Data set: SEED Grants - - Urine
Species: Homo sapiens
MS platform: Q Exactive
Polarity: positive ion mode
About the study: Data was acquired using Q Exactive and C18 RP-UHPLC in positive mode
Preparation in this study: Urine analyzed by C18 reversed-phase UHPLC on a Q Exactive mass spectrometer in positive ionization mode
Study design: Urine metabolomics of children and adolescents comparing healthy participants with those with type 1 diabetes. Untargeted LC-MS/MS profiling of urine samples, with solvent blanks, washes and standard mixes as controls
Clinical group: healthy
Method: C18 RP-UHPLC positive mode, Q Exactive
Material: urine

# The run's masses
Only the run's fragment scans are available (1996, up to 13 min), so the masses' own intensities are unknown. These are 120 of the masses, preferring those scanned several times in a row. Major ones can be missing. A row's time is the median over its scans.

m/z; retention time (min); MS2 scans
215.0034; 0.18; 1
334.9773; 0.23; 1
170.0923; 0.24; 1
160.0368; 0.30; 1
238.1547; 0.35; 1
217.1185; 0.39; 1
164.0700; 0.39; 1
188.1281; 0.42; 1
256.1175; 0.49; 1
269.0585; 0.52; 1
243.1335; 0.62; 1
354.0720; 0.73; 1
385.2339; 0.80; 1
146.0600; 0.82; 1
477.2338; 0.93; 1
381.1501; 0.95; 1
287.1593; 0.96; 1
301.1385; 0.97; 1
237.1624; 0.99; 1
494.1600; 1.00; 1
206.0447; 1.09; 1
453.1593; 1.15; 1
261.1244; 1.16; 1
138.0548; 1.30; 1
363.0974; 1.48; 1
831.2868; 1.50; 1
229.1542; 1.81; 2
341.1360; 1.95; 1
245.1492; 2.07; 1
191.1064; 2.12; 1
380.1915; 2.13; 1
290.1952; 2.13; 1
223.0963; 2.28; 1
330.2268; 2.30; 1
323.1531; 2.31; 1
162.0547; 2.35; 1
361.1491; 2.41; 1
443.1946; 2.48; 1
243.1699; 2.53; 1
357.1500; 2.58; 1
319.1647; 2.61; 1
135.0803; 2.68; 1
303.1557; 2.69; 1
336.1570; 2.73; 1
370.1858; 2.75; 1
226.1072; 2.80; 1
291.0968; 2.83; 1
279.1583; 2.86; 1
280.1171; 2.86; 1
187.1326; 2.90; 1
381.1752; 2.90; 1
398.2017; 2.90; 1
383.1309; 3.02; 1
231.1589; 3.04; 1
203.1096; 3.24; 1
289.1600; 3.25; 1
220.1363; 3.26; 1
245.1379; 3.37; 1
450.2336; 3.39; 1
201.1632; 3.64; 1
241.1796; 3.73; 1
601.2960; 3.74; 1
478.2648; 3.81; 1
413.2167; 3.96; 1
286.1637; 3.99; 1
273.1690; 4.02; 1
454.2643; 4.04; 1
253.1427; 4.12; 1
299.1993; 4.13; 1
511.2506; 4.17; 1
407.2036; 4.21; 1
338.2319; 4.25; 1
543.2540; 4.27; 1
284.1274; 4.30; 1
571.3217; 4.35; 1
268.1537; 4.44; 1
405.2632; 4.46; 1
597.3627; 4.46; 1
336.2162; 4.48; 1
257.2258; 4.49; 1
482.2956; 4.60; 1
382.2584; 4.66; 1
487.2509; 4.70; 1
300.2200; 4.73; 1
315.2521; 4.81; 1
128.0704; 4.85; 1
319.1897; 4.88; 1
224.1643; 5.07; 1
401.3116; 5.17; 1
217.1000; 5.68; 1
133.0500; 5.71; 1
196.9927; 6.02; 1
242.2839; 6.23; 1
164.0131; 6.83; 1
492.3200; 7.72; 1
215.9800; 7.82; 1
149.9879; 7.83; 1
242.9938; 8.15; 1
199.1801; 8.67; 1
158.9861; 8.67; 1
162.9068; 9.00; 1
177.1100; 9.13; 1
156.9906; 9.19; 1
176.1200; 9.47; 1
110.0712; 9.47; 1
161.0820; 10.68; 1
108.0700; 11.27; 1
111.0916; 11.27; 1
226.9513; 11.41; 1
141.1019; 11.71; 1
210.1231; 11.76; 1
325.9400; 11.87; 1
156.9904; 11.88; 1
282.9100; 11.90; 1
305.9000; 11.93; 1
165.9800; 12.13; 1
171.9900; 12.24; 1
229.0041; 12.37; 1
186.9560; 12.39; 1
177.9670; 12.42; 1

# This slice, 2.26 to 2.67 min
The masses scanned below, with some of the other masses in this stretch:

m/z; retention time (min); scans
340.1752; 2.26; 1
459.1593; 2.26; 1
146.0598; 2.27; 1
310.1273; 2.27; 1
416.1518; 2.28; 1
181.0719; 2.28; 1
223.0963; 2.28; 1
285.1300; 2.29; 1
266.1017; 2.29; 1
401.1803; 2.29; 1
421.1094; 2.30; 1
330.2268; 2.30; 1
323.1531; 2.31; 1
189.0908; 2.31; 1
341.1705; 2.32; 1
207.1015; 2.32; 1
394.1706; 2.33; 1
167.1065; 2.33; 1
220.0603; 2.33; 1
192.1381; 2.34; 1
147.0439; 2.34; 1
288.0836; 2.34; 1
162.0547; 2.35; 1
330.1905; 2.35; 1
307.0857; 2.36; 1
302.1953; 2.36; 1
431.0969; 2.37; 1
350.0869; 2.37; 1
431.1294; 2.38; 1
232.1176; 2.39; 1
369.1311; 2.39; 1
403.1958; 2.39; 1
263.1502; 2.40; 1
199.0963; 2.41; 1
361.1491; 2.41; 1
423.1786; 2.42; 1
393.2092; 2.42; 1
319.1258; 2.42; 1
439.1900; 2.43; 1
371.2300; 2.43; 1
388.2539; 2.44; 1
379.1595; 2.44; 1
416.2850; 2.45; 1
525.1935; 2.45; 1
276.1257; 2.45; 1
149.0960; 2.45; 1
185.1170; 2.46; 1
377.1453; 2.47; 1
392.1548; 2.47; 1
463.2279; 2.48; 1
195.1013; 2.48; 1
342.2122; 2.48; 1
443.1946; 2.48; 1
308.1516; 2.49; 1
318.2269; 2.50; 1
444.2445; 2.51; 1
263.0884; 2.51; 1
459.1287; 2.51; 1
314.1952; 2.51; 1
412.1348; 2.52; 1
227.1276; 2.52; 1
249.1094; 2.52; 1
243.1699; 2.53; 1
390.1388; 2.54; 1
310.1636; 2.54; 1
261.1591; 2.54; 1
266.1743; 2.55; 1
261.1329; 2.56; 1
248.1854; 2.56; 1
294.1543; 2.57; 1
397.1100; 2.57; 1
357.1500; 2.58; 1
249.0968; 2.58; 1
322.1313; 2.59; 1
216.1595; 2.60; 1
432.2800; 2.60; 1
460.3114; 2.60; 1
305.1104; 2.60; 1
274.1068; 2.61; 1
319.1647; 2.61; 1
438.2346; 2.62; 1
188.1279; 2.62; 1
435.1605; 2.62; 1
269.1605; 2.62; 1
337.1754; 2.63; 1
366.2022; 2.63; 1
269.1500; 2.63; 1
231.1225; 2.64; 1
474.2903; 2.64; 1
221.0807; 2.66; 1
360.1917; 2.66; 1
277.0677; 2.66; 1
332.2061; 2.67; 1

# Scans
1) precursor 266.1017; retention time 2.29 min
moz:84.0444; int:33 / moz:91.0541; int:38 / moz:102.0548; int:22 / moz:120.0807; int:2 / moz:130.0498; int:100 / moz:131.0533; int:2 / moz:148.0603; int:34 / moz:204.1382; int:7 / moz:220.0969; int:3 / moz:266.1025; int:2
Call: [M+H]+, C13H15NO5, O=C(O)CCC(NC(=O)Cc1ccccc1)C(=O)O, N-Phenylacetylglutamic acid [level 2]. Compound class: Organic acids and derivatives / Carboxylic acids and derivatives.
Annotated peaks:
84.0444: C4H6NO+ loss of C9H10O4
91.0541: C7H7+ benzyl/tropylium
102.0548: C4H8NO2+ loss of C9H8O3
130.0498: C5H8NO3+ loss of C8H8O2
148.0603: C5H10NO4+ loss of C8H6O
220.0969: C12H14NO3+ loss of CH2O2
266.1025: C13H16NO5+ precursor

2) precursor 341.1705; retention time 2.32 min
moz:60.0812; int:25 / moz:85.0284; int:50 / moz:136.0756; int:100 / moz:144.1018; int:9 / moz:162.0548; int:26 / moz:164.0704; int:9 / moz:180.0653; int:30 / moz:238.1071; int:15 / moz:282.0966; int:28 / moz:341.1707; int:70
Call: Ion formula probably C16H25N2O6+. (p = 0.66).
Annotated peaks:
60.0812: C3H10N+
85.0284: C4H5O2+
136.0756: C8H10NO+
144.1018: C7H14NO2+ loss of C9H11NO4
162.0548: C9H8NO2+ loss of C7H17NO4
164.0704: C9H10NO2+ loss of C7H15NO4
180.0653: C9H10NO3+ loss of C7H15NO3
238.1071: C12H16NO4+ loss of C4H9NO2
282.0966: C13H16NO6+ loss of C3H9N
341.1707: C16H25N2O6+ precursor

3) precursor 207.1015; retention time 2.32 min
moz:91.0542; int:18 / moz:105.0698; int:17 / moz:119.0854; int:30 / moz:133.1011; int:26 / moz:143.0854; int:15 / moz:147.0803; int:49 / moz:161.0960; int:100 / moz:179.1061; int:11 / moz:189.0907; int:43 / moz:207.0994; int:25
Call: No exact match. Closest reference: Terrecyclic Acid, C=C1C(=O)CC2C3CCC(C(=O)O)C12CC3(C)C ([M+H]+ 249.1485), shifted by -42.0470 (-C3H6). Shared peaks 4, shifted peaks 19. So [M+H]+ of C12H14O3. The formula is firmer than the structure.
Annotated peaks:
91.0542: C7H7+ loss of C5H8O3
105.0698: C8H9+ loss of C4H6O3
119.0854: C9H11+ loss of C3H4O3
133.1011: C10H13+ loss of C2H2O3
143.0854: C11H11+ loss of CH2O2 + H2O
147.0803: C10H11O+ loss of C2H4O2
161.0960: C11H13O+ loss of CH2O2
179.1061: C11H15O2+ loss of CO
189.0907: C12H13O2+ loss of H2O
207.0994: C12H15O3+ precursor

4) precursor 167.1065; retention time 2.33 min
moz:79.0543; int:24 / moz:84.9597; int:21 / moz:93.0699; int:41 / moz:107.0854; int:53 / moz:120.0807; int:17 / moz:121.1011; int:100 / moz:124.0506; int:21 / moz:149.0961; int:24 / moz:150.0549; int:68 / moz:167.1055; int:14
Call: Neutral losses: H2O to 149.0961, CH2O2 to 121.1011, C2H4O2 to 107.0854. Fragments with one fitting formula: 149.0961 C10H13O+, 124.0506 C5H6N3O+, 121.1011 C9H13+, 120.0807 C8H10N+, 107.0854 C8H11+, 93.0699 C7H9+, 79.0543 C6H7+.

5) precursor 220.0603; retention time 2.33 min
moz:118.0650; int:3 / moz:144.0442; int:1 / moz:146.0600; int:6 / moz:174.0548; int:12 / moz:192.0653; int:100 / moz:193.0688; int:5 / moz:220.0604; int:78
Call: [M+H]+ of C11H9NO4; best candidate, uncertain: 4-hydroxy-8-methoxyquinoline-2-carboxylic acid, COc1cccc2c(O)cc(C(=O)O)nc12. (p = 0.56). Class: Quinolines and derivatives.
Candidates for C11H9NO4 [M+H]+, with the chance of each:
4-hydroxy-8-methoxyquinoline-2-carboxylic acid, COc1cccc2c(O)cc(C(=O)O)nc12: 56%
not listed: 44%
Annotated peaks:
146.0600: C9H8NO+ loss of C2H2O3
174.0548: C10H8NO2+ loss of CH2O2
192.0653: C10H10NO3+ loss of CO
220.0604: C11H10NO4+ precursor

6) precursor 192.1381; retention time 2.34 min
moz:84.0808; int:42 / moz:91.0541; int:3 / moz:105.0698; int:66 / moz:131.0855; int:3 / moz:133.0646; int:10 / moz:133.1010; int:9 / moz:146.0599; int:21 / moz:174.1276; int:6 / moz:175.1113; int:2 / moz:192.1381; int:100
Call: Composition C12H18NO+; not identified further. (p = 0.99).
Annotated peaks:
84.0808: C5H10N+ loss of C7H8O
91.0541: C7H7+ loss of C5H11NO
105.0698: C8H9+ loss of C4H9NO
131.0855: C10H11+ loss of C2H7NO
133.0646: C9H9O+ loss of C3H9N
133.1010: C10H13+ loss of C2H5NO
174.1276: C12H16N+ loss of H2O
192.1381: C12H18NO+ precursor

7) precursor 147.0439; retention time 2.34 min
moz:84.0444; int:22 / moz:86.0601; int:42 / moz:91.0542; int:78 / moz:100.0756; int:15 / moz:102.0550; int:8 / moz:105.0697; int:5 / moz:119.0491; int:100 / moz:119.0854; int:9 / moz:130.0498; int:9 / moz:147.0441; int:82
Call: Composition C9H7O2+; not identified further. May be an in-source fragment. (p = 1.00).
Annotated peaks:
91.0542: C7H7+ loss of C2O2
119.0491: C8H7O+ loss of CO
147.0441: C9H7O2+ precursor

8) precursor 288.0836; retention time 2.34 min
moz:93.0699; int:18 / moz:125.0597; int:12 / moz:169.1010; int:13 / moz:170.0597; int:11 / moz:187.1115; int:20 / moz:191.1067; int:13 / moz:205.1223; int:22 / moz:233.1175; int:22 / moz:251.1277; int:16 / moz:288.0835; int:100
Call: Comes out with scan 1, and together they fit one molecule, C13H15NO5, as [M+H]+ there and [M+Na]+ here. So this ion is probably C13H15NNaO5+.
Annotated peaks:
93.0699: C7H9+ loss of C6H6NNaO5
125.0597: C7H9O2+ loss of C6H6NNaO3
170.0597: C11H8NO+
191.1067: C12H15O2+ loss of CNNaO3
288.0835: C13H15NNaO5+ precursor

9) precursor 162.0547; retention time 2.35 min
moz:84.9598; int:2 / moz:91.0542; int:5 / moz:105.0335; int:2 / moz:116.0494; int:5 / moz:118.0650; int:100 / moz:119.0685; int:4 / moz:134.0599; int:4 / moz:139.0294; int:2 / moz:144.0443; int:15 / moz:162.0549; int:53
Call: Level 2: Indole-3-carboxylic acid | C9H7NO2 | [M+H]+ | O=C(O)c1c[nH]c2ccccc12. Class: Organoheterocyclic compounds > Indoles and derivatives.
Annotated peaks:
91.0542: C7H7+ loss of C2HNO2
116.0494: C8H6N+ loss of CH2O2
118.0650: C8H8N+ loss of CO2
134.0599: C8H8NO+ loss of CO
144.0443: C9H6NO+ loss of H2O
162.0549: C9H8NO2+ precursor

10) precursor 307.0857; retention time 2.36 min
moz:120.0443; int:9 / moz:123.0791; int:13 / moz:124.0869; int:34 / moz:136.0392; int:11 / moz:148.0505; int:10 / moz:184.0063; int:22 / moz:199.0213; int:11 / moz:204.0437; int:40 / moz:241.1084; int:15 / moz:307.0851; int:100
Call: Likely Cc1cc(C)nc(NS(=O)(=O)c2ccc(NC=O)cc2)n1 (C13H14N4O3S, [M+H]+). (p = 0.71). Class: Benzene and substituted derivatives.
Candidates for C13H14N4O3S [M+H]+, with the chance of each:
Cc1cc(C)nc(NS(=O)(=O)c2ccc(NC=O)cc2)n1: 71%
not listed: 29%
Annotated peaks:
120.0443: C7H6NO+ loss of C6H9N3O2S
123.0791: C6H9N3+•
124.0869: C6H10N3+ loss of C7H5NO3S
136.0392: C7H6NO2+ loss of C6H9N3OS
148.0505: C7H6N3O+ loss of C6H9NO2S
184.0063: C7H6NO3S+ loss of C6H9N3
204.0437: C6H10N3O3S+ loss of C7H5N
241.1084: C13H13N4O+ loss of H2O2S
307.0851: C13H15N4O3S+ precursor

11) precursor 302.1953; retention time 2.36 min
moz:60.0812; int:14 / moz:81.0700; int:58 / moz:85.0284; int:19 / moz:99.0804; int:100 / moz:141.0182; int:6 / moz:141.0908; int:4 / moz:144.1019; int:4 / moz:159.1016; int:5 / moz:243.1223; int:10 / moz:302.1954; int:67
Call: C15H28NO5+; most likely C15H27NO5 as [M+H]+. No structure assigned. (p = 0.93).
Candidates for C15H27NO5 [M+H]+, with the chance of each:
CC1CCCC(CC(=O)OC(CC(=O)[O-])C[N+](C)(C)C)O1 (in silico): 12%
CCC1CCC(CC(=O)OC(CC(=O)[O-])C[N+](C)(C)C)O1 (in silico): 3%
not listed: 85%
Annotated peaks:
60.0812: C3H10N+
81.0700: C6H9+
85.0284: C4H5O2+
99.0804: C6H11O+
141.0182: C6H5O4+
141.0908: C8H13O2+ loss of C7H15NO3
144.1019: C7H14NO2+ loss of C8H14O3
159.1016: C8H15O3+ loss of C7H13NO2
243.1223: C12H19O5+ loss of C3H9N
302.1954: C15H28NO5+ precursor

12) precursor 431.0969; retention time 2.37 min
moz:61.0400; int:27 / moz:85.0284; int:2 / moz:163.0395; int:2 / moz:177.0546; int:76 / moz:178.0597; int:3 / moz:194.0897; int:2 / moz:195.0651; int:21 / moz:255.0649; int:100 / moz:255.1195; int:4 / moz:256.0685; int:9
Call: C21H19O10+; most likely C21H18O10 as [M+H]+. No structure assigned. (p = 0.86).
Annotated peaks:
177.0546: C10H9O3+
195.0651: C10H11O4+
255.0649: C15H11O4+ loss of C6H8O6

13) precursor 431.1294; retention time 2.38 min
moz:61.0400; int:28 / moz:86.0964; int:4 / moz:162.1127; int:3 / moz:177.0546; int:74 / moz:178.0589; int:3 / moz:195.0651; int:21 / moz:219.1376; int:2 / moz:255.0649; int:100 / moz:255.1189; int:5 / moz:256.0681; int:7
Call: Ranked ion formulas (unconfirmed): C17H23N2O11+ 0.78. The first would be C17H22N2O11 as [M+H]+. If C17H23N2O11+: fragment formulas: 255.0649 C15H11O4+, 195.0651 C10H11O4+, 177.0546 C10H9O3+.

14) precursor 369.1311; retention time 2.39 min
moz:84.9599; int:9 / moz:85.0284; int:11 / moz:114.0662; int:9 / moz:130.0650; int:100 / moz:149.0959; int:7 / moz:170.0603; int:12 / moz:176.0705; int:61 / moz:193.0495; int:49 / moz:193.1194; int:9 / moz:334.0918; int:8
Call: Ion formula probably C16H21N2O8+. This scan alone may not settle the call. (p = 0.63).
Annotated peaks:
85.0284: C4H5O2+
130.0650: C9H8N+
149.0959: C10H13O+
170.0603: C11H8NO+ loss of C5H13NO7
176.0705: C10H10NO2+ loss of C6H11NO6
193.0495: C10H9O4+ loss of C6H12N2O4
334.0918: C16H16NO7+ loss of H2O + NH3

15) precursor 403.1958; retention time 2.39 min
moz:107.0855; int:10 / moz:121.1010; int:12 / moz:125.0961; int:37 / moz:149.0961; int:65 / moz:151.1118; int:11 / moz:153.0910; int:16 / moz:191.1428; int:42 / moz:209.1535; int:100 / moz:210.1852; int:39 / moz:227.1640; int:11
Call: C19H31O9+; most likely C19H30O9 as [M+H]+. No structure assigned. (p = 0.86).
Annotated peaks:
107.0855: C8H11+
121.1010: C9H13+
125.0961: C8H13O+
149.0961: C10H13O+
151.1118: C10H15O+
153.0910: C9H13O2+
191.1428: C13H19O+
209.1535: C13H21O2+ loss of C6H10O7
227.1640: C13H23O3+ loss of C6H8O6

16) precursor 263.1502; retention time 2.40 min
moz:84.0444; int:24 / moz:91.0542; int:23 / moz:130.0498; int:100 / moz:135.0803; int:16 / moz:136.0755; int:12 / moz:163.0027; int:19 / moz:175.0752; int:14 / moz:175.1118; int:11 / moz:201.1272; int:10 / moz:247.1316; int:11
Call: Composition C12H23O6+; not identified further. Another ion of the same compound would help confirm this. Much of the strong signal is not assigned to this ion.

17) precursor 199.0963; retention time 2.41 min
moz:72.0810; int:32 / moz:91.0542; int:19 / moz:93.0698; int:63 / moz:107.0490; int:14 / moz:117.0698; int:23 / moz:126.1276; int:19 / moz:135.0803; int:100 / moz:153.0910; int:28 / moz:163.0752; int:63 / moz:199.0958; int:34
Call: C10H15O4+; most likely C10H14O4 as [M+H]+. No structure assigned. (p = 0.87).
Annotated peaks:
91.0542: C7H7+ loss of C3H8O4
93.0698: C7H9+ loss of C3H6O4
107.0490: C7H7O+ loss of C3H8O3
117.0698: C9H9+
135.0803: C9H11O+ loss of CH2O2 + H2O
153.0910: C9H13O2+ loss of CH2O2
163.0752: C10H11O2+ loss of 2 H2O
199.0958: C10H15O4+ precursor

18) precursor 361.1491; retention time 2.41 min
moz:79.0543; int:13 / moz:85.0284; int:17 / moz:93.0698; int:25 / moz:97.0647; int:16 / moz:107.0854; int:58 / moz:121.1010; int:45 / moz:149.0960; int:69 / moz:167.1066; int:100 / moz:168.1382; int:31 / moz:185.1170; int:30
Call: Ion formula probably C16H25O9+. (p = 0.77).
Annotated peaks:
79.0543: C6H7+
85.0284: C4H5O2+
93.0698: C7H9+
97.0647: C6H9O+
107.0854: C8H11+
121.1010: C9H13+
149.0960: C10H13O+
167.1066: C10H15O2+ loss of C6H10O7
185.1170: C10H17O3+ loss of C6H8O6

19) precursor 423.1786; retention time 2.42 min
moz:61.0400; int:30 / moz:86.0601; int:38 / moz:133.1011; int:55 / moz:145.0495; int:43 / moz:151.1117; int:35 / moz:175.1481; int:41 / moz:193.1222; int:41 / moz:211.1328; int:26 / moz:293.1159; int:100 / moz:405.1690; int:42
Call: [M+H]+ of C17H30N2O8S; best candidate, uncertain: CC(C)(CO)C(O)C(=O)NCCC(=O)NCCSC(=O)CC(O)CCC(=O)O. This scan alone may not settle the call. (p = 0.60).
Candidates for C17H30N2O8S [M+H]+, with the chance of each:
CC(C)(CO)C(O)C(=O)NCCC(=O)NCCSC(=O)CC(O)CCC(=O)O: 60%
not listed: 40%
Annotated peaks:
86.0601: C4H8NO+
133.1011: C10H13+
145.0495: C6H9O4+
151.1117: C10H15O+
175.1481: C13H19+
193.1222: C12H17O2+
211.1328: C12H19O3+
293.1159: C11H21N2O5S+ loss of C6H10O3
405.1690: C17H29N2O7S+ loss of H2O

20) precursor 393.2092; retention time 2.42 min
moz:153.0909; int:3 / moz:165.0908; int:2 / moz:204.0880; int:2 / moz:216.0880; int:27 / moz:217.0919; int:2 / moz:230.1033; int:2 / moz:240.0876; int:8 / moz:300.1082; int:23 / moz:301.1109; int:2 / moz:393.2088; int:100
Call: Ion formula probably C16H34NaO9+. Another ion of the same compound would help confirm this.

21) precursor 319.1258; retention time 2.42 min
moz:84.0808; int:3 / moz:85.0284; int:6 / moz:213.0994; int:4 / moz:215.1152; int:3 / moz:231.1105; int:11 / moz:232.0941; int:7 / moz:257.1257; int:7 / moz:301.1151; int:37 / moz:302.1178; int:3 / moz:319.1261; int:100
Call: C14H20N2NaO5+; most likely C14H20N2O5 as [M+Na]+. No structure assigned. (p = 0.84).
Candidates for C14H20N2O5 [M+Na]+, with the chance of each:
CC(=O)NC(CCCCn1c(C=O)ccc1CO)C(=O)O (in silico): 13%
CC=CC1CC(C(=O)O)N2C(=O)CC(O)C(NC(C)=O)C12: 10%
not listed: 77%
Annotated peaks:
84.0808: C5H10N+
85.0284: C4H5O2+
213.0994: C11H14N2NaO+ loss of C3H6O4
215.1152: C11H16N2NaO+ loss of C3H4O4
231.1105: C11H16N2NaO2+ loss of C3H4O3
232.0941: C11H15NNaO3+ loss of C3H5NO2
257.1257: C13H18N2NaO2+ loss of CH2O3
301.1151: C14H18N2NaO4+ loss of H2O
319.1261: C14H20N2NaO5+ precursor

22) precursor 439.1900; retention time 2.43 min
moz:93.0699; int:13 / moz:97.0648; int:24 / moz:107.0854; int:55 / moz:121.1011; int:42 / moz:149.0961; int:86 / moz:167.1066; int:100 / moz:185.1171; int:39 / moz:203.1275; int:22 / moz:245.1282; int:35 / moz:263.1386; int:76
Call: Fragments with one fitting formula: 149.0961 C10H13O+, 121.1011 C9H13+, 107.0854 C8H11+, 97.0648 C6H9O+, 93.0699 C7H9+. Ranked ion formulas (unconfirmed): C17H31N2O11+ 0.11.

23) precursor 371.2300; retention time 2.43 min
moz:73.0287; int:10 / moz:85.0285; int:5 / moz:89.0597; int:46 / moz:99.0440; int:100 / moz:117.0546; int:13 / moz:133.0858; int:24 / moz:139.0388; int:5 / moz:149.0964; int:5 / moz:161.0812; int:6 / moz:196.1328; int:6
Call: Fragments with one fitting formula: 133.0858 C6H13O3+, 117.0546 C5H9O3+, 99.0440 C5H7O2+, 89.0597 C4H9O2+, 73.0287 C3H5O2+.

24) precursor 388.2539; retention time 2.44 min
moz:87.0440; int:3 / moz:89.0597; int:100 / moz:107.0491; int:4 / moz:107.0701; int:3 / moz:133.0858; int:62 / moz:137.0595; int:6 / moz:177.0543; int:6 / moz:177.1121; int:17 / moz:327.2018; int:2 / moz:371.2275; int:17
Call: Likely Octaethylene glycol, OCCOCCOCCOCCOCCOCCOCCOCCO (C16H34O9, [M+NH4]+). (p = 0.89). Class: Organooxygen compounds.
Candidates for C16H34O9 [M+NH4]+, with the chance of each:
Octaethylene glycol, OCCOCCOCCOCCOCCOCCOCCOCCO: 89%
not listed: 11%
Annotated peaks:
89.0597: C4H9O2+
133.0858: C6H13O3+
137.0595: C8H9O2+
177.0543: C10H9O3+
177.1121: C8H17O4+
371.2275: C16H35O9+ loss of NH3

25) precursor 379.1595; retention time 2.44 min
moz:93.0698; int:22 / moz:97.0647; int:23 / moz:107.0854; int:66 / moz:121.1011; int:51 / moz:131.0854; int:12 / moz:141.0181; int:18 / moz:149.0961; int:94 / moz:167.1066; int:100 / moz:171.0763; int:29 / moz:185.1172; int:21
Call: C16H27O10+; most likely C16H26O10 as [M+H]+. No structure assigned. (p = 0.95).
Annotated peaks:
93.0698: C7H9+
97.0647: C6H9O+
107.0854: C8H11+
121.1011: C9H13+
131.0854: C10H11+
141.0181: C6H5O4+
149.0961: C10H13O+
167.1066: C10H15O2+
185.1172: C10H17O3+ loss of C6H10O7

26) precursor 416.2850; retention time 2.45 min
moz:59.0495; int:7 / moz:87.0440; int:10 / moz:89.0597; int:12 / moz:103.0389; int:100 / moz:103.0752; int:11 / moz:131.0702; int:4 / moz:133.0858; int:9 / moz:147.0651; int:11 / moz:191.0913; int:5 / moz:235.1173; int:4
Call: Ion formula probably C18H42NO9+. (p = 0.51).
Annotated peaks:
59.0495: C3H7O+
87.0440: C4H7O2+
89.0597: C4H9O2+
103.0389: C4H7O3+
103.0752: C5H11O2+
131.0702: C6H11O3+
133.0858: C6H13O3+
147.0651: C6H11O4+
191.0913: C8H15O5+

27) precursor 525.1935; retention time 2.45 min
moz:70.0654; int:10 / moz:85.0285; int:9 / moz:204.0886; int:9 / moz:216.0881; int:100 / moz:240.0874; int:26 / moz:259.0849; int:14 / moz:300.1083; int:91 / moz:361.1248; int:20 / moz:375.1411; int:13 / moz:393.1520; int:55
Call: [M+H]+ of C21H28N6O10; best candidate, uncertain: COC(=O)NC(C(=O)OC)C(O)Cc1c(C)nc2n(C)c3c(ncn3C3OC(CO)C(O)C3O)c(=O)n12. (p = 0.57).
Candidates for C21H28N6O10 [M+H]+, with the chance of each:
COC(=O)NC(C(=O)OC)C(O)Cc1c(C)nc2n(C)c3c(ncn3C3OC(CO)C(O)C3O)c(=O)n12: 57%
not listed: 43%
Annotated peaks:
70.0654: C4H8N+
85.0285: C4H5O2+
204.0886: C9H10N5O+
216.0881: C10H10N5O+
393.1520: C16H21N6O6+ loss of C5H8O4

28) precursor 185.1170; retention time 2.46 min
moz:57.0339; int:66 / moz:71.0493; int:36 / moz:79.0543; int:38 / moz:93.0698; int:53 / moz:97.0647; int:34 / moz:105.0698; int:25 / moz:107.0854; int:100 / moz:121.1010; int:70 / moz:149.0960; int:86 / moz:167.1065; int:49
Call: C10H17O3+; most likely C10H16O3 as [M+H]+. No structure assigned. (p = 0.81).
Annotated peaks:
57.0339: C3H5O+ loss of C7H12O2
71.0493: C4H7O+ loss of C6H10O2
79.0543: C6H7+ loss of C4H10O3
93.0698: C7H9+ loss of C3H8O3
97.0647: C6H9O+ loss of C4H8O2
105.0698: C8H9+
107.0854: C8H11+ loss of C2H6O3
121.1010: C9H13+ loss of CH2O2 + H2O
149.0960: C10H13O+ loss of 2 H2O
167.1065: C10H15O2+ loss of H2O

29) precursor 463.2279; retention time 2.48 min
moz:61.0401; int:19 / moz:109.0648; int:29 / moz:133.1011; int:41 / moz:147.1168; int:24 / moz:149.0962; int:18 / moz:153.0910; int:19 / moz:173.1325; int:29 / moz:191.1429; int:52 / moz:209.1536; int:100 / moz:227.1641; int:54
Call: Ranked ion formulas (unconfirmed): C20H35N2O10+ 0.51. If C20H35N2O10+: fragment formulas: 227.1641 C13H23O3+, 209.1536 C13H21O2+, 191.1429 C13H19O+, 173.1325 C13H17+, 153.0910 C9H13O2+, 149.0962 C10H13O+, 147.1168 C11H15+, 133.1011 C10H13+, 109.0648 C7H9O+.

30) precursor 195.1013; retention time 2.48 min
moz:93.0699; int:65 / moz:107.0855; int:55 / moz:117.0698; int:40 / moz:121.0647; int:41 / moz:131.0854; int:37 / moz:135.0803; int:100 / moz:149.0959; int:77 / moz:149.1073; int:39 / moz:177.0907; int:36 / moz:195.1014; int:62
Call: Composition C11H15O3+; not identified further. (p = 1.00).
Annotated peaks:
93.0699: C7H9+ loss of C4H6O3
107.0855: C8H11+ loss of C3H4O3
117.0698: C9H9+ loss of C2H6O3
121.0647: C8H9O+ loss of C3H6O2
131.0854: C10H11+ loss of CH2O2 + H2O
135.0803: C9H11O+ loss of C2H4O2
149.0959: C10H13O+ loss of CH2O2
177.0907: C11H13O2+ loss of H2O
195.1014: C11H15O3+ precursor

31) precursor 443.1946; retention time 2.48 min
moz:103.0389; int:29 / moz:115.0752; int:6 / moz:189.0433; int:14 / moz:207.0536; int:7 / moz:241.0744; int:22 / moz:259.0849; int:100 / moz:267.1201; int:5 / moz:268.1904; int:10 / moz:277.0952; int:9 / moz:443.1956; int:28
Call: Fragments with one fitting formula: 115.0752 C6H11O2+, 103.0389 C4H7O3+.

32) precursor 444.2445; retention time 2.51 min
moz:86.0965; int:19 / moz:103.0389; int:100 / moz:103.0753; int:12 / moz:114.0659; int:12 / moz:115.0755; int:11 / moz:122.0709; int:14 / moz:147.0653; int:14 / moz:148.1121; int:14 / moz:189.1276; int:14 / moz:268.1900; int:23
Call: Ion formula probably C18H38NO11+. (p = 0.54).
Annotated peaks:
103.0389: C4H7O3+
103.0753: C5H11O2+
115.0755: C6H11O2+
147.0653: C6H11O4+
189.1276: C13H17O+
268.1900: C15H26NO3+

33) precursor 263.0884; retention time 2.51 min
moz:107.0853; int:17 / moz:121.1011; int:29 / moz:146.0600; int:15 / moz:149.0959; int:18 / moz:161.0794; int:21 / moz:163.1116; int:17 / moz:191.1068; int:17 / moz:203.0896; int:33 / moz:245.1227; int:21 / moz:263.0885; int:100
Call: Fragments with one fitting formula: 121.1011 C9H13+, 107.0853 C8H11+.

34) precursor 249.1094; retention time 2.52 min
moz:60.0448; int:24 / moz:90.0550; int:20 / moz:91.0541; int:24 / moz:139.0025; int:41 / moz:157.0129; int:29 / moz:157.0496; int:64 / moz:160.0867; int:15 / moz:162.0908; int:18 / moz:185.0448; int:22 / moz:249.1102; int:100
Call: Ion formula probably C12H18NaO4+.

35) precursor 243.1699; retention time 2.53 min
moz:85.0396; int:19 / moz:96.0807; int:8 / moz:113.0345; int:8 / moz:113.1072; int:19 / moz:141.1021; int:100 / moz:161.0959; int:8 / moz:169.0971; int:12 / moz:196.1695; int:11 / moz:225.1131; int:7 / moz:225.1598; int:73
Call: C12H23N2O3+; most likely C12H22N2O3 as [M+H]+. No structure assigned. (p = 0.98).
Annotated peaks:
85.0396: C3H5N2O+ loss of C9H18O2
96.0807: C6H10N+ loss of C6H13NO3
113.0345: C4H5N2O2+ loss of C8H18O
113.1072: C6H13N2+ loss of C6H10O3
141.1021: C7H13N2O+ loss of C5H10O2
161.0959: C11H13O+
169.0971: C8H13N2O2+ loss of C4H10O
225.1598: C12H21N2O2+ loss of H2O

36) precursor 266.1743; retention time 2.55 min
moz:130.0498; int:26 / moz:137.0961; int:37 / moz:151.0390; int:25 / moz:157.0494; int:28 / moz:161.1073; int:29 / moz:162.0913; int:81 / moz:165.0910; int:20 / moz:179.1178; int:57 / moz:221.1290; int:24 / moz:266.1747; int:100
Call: Fragments with one fitting formula: 137.0961 C9H13O+, 130.0498 C5H8NO3+.

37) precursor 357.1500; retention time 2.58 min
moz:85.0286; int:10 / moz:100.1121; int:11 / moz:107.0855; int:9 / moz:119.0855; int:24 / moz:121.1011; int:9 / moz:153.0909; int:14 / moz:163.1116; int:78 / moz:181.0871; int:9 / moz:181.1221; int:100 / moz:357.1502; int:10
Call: Fragments with one fitting formula: 121.1011 C9H13+, 119.0855 C9H11+, 107.0855 C8H11+, 100.1121 C6H14N+, 85.0286 C4H5O2+. Ranked ion formulas (unconfirmed): C12H25N2O10+ 0.47.

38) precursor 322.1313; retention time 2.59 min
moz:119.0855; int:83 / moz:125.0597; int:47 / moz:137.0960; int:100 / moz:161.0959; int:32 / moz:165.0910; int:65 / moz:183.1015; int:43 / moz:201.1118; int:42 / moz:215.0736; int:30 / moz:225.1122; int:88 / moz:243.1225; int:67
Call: C13H24NO6S+; most likely C13H23NO6S as [M+H]+. No structure assigned. (p = 0.98).
Candidates for C13H23NO6S [M+H]+, with the chance of each:
NC(CSC(CCCCCCC(=O)O)CC(=O)O)C(=O)O (in silico): 11%
not listed: 89%
Annotated peaks:
119.0855: C9H11+
125.0597: C7H9O2+ loss of C6H15NO4S
137.0960: C9H13O+ loss of C4H11NO5S
161.0959: C11H13O+
165.0910: C10H13O2+
183.1015: C10H15O3+ loss of C3H9NO3S
201.1118: C10H17O4+ loss of C3H7NO2S
215.0736: C10H15O3S+ loss of C3H9NO3
225.1122: C12H17O4+
243.1225: C12H19O5+ loss of CH5NOS

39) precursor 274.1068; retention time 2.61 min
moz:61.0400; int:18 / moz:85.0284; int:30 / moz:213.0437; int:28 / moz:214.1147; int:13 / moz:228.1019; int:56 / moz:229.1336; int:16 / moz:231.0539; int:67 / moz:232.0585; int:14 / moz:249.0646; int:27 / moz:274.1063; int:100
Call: Neutral losses: CH2O2 to 228.1019. Fragments with one fitting formula: 85.0284 C4H5O2+.

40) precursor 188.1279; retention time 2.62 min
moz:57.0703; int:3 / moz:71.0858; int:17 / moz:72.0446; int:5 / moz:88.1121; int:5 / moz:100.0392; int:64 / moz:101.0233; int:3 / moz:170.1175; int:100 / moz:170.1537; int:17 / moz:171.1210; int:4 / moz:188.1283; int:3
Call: C9H18NO3+; most likely C9H17NO3 as [M+H]+. No structure assigned. (p = 0.97). Class: Fatty Acyls.
Candidates for C9H17NO3 [M+H]+, with the chance of each:
4-oxo-4-(pentylamino)butanoic acid, CCCCCNC(=O)CCC(=O)O: 41%
not listed: 59%
Annotated peaks:
71.0858: C5H11+ loss of C4H7NO3
72.0446: C3H6NO+ loss of C6H12O2
88.1121: C5H14N+ loss of C4H4O3
100.0392: C4H6NO2+ loss of C5H12O
170.1175: C9H16NO2+ loss of H2O
188.1283: C9H18NO3+ precursor

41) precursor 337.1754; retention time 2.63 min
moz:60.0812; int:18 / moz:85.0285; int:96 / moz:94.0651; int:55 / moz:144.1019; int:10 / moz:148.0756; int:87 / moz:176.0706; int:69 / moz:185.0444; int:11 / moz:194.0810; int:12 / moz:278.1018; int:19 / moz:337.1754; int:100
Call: C17H25N2O5+; most likely C17H24N2O5 as [M+H]+. No structure assigned. (p = 0.90).
Candidates for C17H24N2O5 [M+H]+, with the chance of each:
C[N+](C)(C)CC(CC(=O)[O-])OC(=O)CCC(=O)Nc1ccccc1 (in silico): 22%
not listed: 78%
Annotated peaks:
60.0812: C3H10N+
85.0285: C4H5O2+
94.0651: C6H8N+
144.1019: C7H14NO2+ loss of C10H11NO3
148.0756: C9H10NO+ loss of C8H15NO4
176.0706: C10H10NO2+ loss of C7H15NO3
185.0444: C8H9O5+ loss of C9H16N2
194.0810: C10H12NO3+ loss of C7H13NO2
278.1018: C14H16NO5+ loss of C3H9N
337.1754: C17H25N2O5+ precursor

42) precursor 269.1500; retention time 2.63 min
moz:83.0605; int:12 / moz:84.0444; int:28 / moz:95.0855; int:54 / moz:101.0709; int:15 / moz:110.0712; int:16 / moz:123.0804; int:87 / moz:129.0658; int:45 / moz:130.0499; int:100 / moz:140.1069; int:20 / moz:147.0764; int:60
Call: C13H21N2O4+; most likely C13H20N2O4 as [M+H]+. No structure assigned. (p = 0.74). Class: Carboxylic acids and derivatives.
Annotated peaks:
83.0605: C4H7N2+ loss of C9H14O4
84.0444: C4H6NO+ loss of C9H15NO3
95.0855: C7H11+ loss of C6H10N2O4
101.0709: C4H9N2O+ loss of C9H12O3
123.0804: C8H11O+ loss of C5H10N2O3
129.0658: C5H9N2O2+ loss of C8H12O2
130.0499: C5H8NO3+ loss of C8H13NO
140.1069: C8H14NO+ loss of C5H7NO3
147.0764: C5H11N2O3+ loss of C8H10O

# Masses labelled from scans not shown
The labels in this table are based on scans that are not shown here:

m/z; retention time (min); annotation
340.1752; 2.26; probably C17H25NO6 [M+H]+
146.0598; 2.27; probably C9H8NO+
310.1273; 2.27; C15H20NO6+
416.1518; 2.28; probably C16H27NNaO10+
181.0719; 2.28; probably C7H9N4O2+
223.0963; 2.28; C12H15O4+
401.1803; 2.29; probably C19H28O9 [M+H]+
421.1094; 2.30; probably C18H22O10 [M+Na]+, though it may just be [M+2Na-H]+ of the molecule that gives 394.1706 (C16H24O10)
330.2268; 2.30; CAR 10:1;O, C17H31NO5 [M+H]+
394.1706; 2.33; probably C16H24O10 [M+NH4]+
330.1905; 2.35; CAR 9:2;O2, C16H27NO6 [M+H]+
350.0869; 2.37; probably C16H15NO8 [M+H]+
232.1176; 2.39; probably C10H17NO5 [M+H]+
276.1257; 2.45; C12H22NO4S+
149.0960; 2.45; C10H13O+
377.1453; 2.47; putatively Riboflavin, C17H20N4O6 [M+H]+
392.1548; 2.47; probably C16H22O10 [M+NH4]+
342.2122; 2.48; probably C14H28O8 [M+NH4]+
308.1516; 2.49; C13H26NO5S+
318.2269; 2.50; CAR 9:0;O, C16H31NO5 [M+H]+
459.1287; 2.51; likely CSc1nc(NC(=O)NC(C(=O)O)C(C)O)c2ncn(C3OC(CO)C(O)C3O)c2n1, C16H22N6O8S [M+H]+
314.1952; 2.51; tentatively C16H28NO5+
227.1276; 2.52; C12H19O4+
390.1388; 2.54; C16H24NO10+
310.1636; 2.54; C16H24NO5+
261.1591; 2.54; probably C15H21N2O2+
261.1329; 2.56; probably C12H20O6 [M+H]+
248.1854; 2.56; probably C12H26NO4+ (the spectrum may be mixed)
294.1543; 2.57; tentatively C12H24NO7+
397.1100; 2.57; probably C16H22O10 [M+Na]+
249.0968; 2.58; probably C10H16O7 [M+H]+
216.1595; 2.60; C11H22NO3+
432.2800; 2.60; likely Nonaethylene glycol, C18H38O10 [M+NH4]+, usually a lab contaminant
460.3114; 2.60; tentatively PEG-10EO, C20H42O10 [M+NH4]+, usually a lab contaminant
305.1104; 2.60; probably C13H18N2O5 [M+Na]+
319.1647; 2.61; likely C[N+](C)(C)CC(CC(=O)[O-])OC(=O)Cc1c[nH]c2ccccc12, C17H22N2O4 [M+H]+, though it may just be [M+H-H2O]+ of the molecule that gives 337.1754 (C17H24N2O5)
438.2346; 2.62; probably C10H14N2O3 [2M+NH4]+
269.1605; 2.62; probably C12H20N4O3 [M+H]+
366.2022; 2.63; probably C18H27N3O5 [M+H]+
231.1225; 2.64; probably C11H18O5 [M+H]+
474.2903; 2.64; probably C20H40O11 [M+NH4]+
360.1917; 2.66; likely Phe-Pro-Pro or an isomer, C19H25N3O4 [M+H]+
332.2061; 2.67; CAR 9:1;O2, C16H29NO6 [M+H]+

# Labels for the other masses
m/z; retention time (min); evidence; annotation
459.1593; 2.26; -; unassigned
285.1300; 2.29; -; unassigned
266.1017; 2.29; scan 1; putatively N-Phenylacetylglutamic acid, C13H15NO5 [M+H]+
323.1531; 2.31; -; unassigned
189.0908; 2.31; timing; probably [M+H-H2O]+ of the molecule that gives 207.1015 (C12H14O3)
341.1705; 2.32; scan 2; tentatively C16H25N2O6+
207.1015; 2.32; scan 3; probably C12H14O3 [M+H]+
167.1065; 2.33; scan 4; unassigned
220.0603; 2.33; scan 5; tentatively 4-hydroxy-8-methoxyquinoline-2-carboxylic acid, C11H9NO4 [M+H]+
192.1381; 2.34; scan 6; C12H18NO+
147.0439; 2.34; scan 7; C9H7O2+
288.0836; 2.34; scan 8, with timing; probably [M+Na]+ of the molecule that gives 266.1017 (putatively N-Phenylacetylglutamic acid)
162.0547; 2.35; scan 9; putatively Indole-3-carboxylic acid, C9H7NO2 [M+H]+
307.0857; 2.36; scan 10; likely Cc1cc(C)nc(NS(=O)(=O)c2ccc(NC=O)cc2)n1, C13H14N4O3S [M+H]+
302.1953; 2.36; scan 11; probably C15H27NO5 [M+H]+
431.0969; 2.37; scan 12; probably C21H18O10 [M+H]+
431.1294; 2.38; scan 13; unassigned
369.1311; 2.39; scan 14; tentatively C16H21N2O8+
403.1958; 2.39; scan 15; probably C19H30O9 [M+H]+
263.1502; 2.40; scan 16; probably C12H23O6+ (the spectrum may be mixed)
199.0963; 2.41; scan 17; probably C10H14O4 [M+H]+
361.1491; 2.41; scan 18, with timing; probably [M+H-H2O]+ of the molecule that gives 379.1595 (C16H26O10)
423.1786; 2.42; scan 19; tentatively CC(C)(CO)C(O)C(=O)NCCC(=O)NCCSC(=O)CC(O)CCC(=O)O, C17H30N2O8S [M+H]+
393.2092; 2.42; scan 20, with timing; probably [M+Na]+ of the molecule that gives 388.2539 (likely Octaethylene glycol), usually a lab contaminant
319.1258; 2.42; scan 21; probably C14H20N2O5 [M+Na]+
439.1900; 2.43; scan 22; unassigned
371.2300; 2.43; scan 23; unassigned
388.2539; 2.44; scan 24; likely Octaethylene glycol, C16H34O9 [M+NH4]+, usually a lab contaminant
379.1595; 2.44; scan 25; probably C16H26O10 [M+H]+
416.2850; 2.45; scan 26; tentatively C18H42NO9+
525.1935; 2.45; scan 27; tentatively COC(=O)NC(C(=O)OC)C(O)Cc1c(C)nc2n(C)c3c(ncn3C3OC(CO)C(O)C3O)c(=O)n12, C21H28N6O10 [M+H]+
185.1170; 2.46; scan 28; probably C10H16O3 [M+H]+
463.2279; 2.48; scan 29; unassigned
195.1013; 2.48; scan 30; C11H15O3+
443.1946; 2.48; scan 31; unassigned
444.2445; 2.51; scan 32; tentatively C18H38NO11+
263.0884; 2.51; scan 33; unassigned
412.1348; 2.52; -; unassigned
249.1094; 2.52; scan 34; tentatively C12H18NaO4+
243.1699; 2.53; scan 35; probably C12H22N2O3 [M+H]+
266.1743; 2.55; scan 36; unassigned
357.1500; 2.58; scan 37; unassigned
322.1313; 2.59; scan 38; probably C13H23NO6S [M+H]+
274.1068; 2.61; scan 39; unassigned
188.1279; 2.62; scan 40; probably C9H17NO3 [M+H]+
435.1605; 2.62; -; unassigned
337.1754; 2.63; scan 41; probably C17H24N2O5 [M+H]+
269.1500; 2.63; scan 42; probably C13H20N2O4 [M+H]+
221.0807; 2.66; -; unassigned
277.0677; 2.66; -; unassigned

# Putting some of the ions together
- At 2.29 min, 2 masses probably come from one molecule, putatively N-Phenylacetylglutamic acid (C13H15NO5): 266.1017 [M+H]+ and 288.0836 [M+Na]+.
- At 2.32 min, 2 masses probably come from one molecule, C12H14O3: 207.1015 [M+H]+ and 189.0908 [M+H-H2O]+.
- At 2.44 min, 2 masses probably come from one molecule, likely Octaethylene glycol (C16H34O9), usually a lab contaminant: 388.2539 [M+NH4]+ and 393.2092 [M+Na]+.
- At 2.44 min, 2 masses probably come from one molecule, C16H26O10: 379.1595 [M+H]+ and 361.1491 [M+H-H2O]+.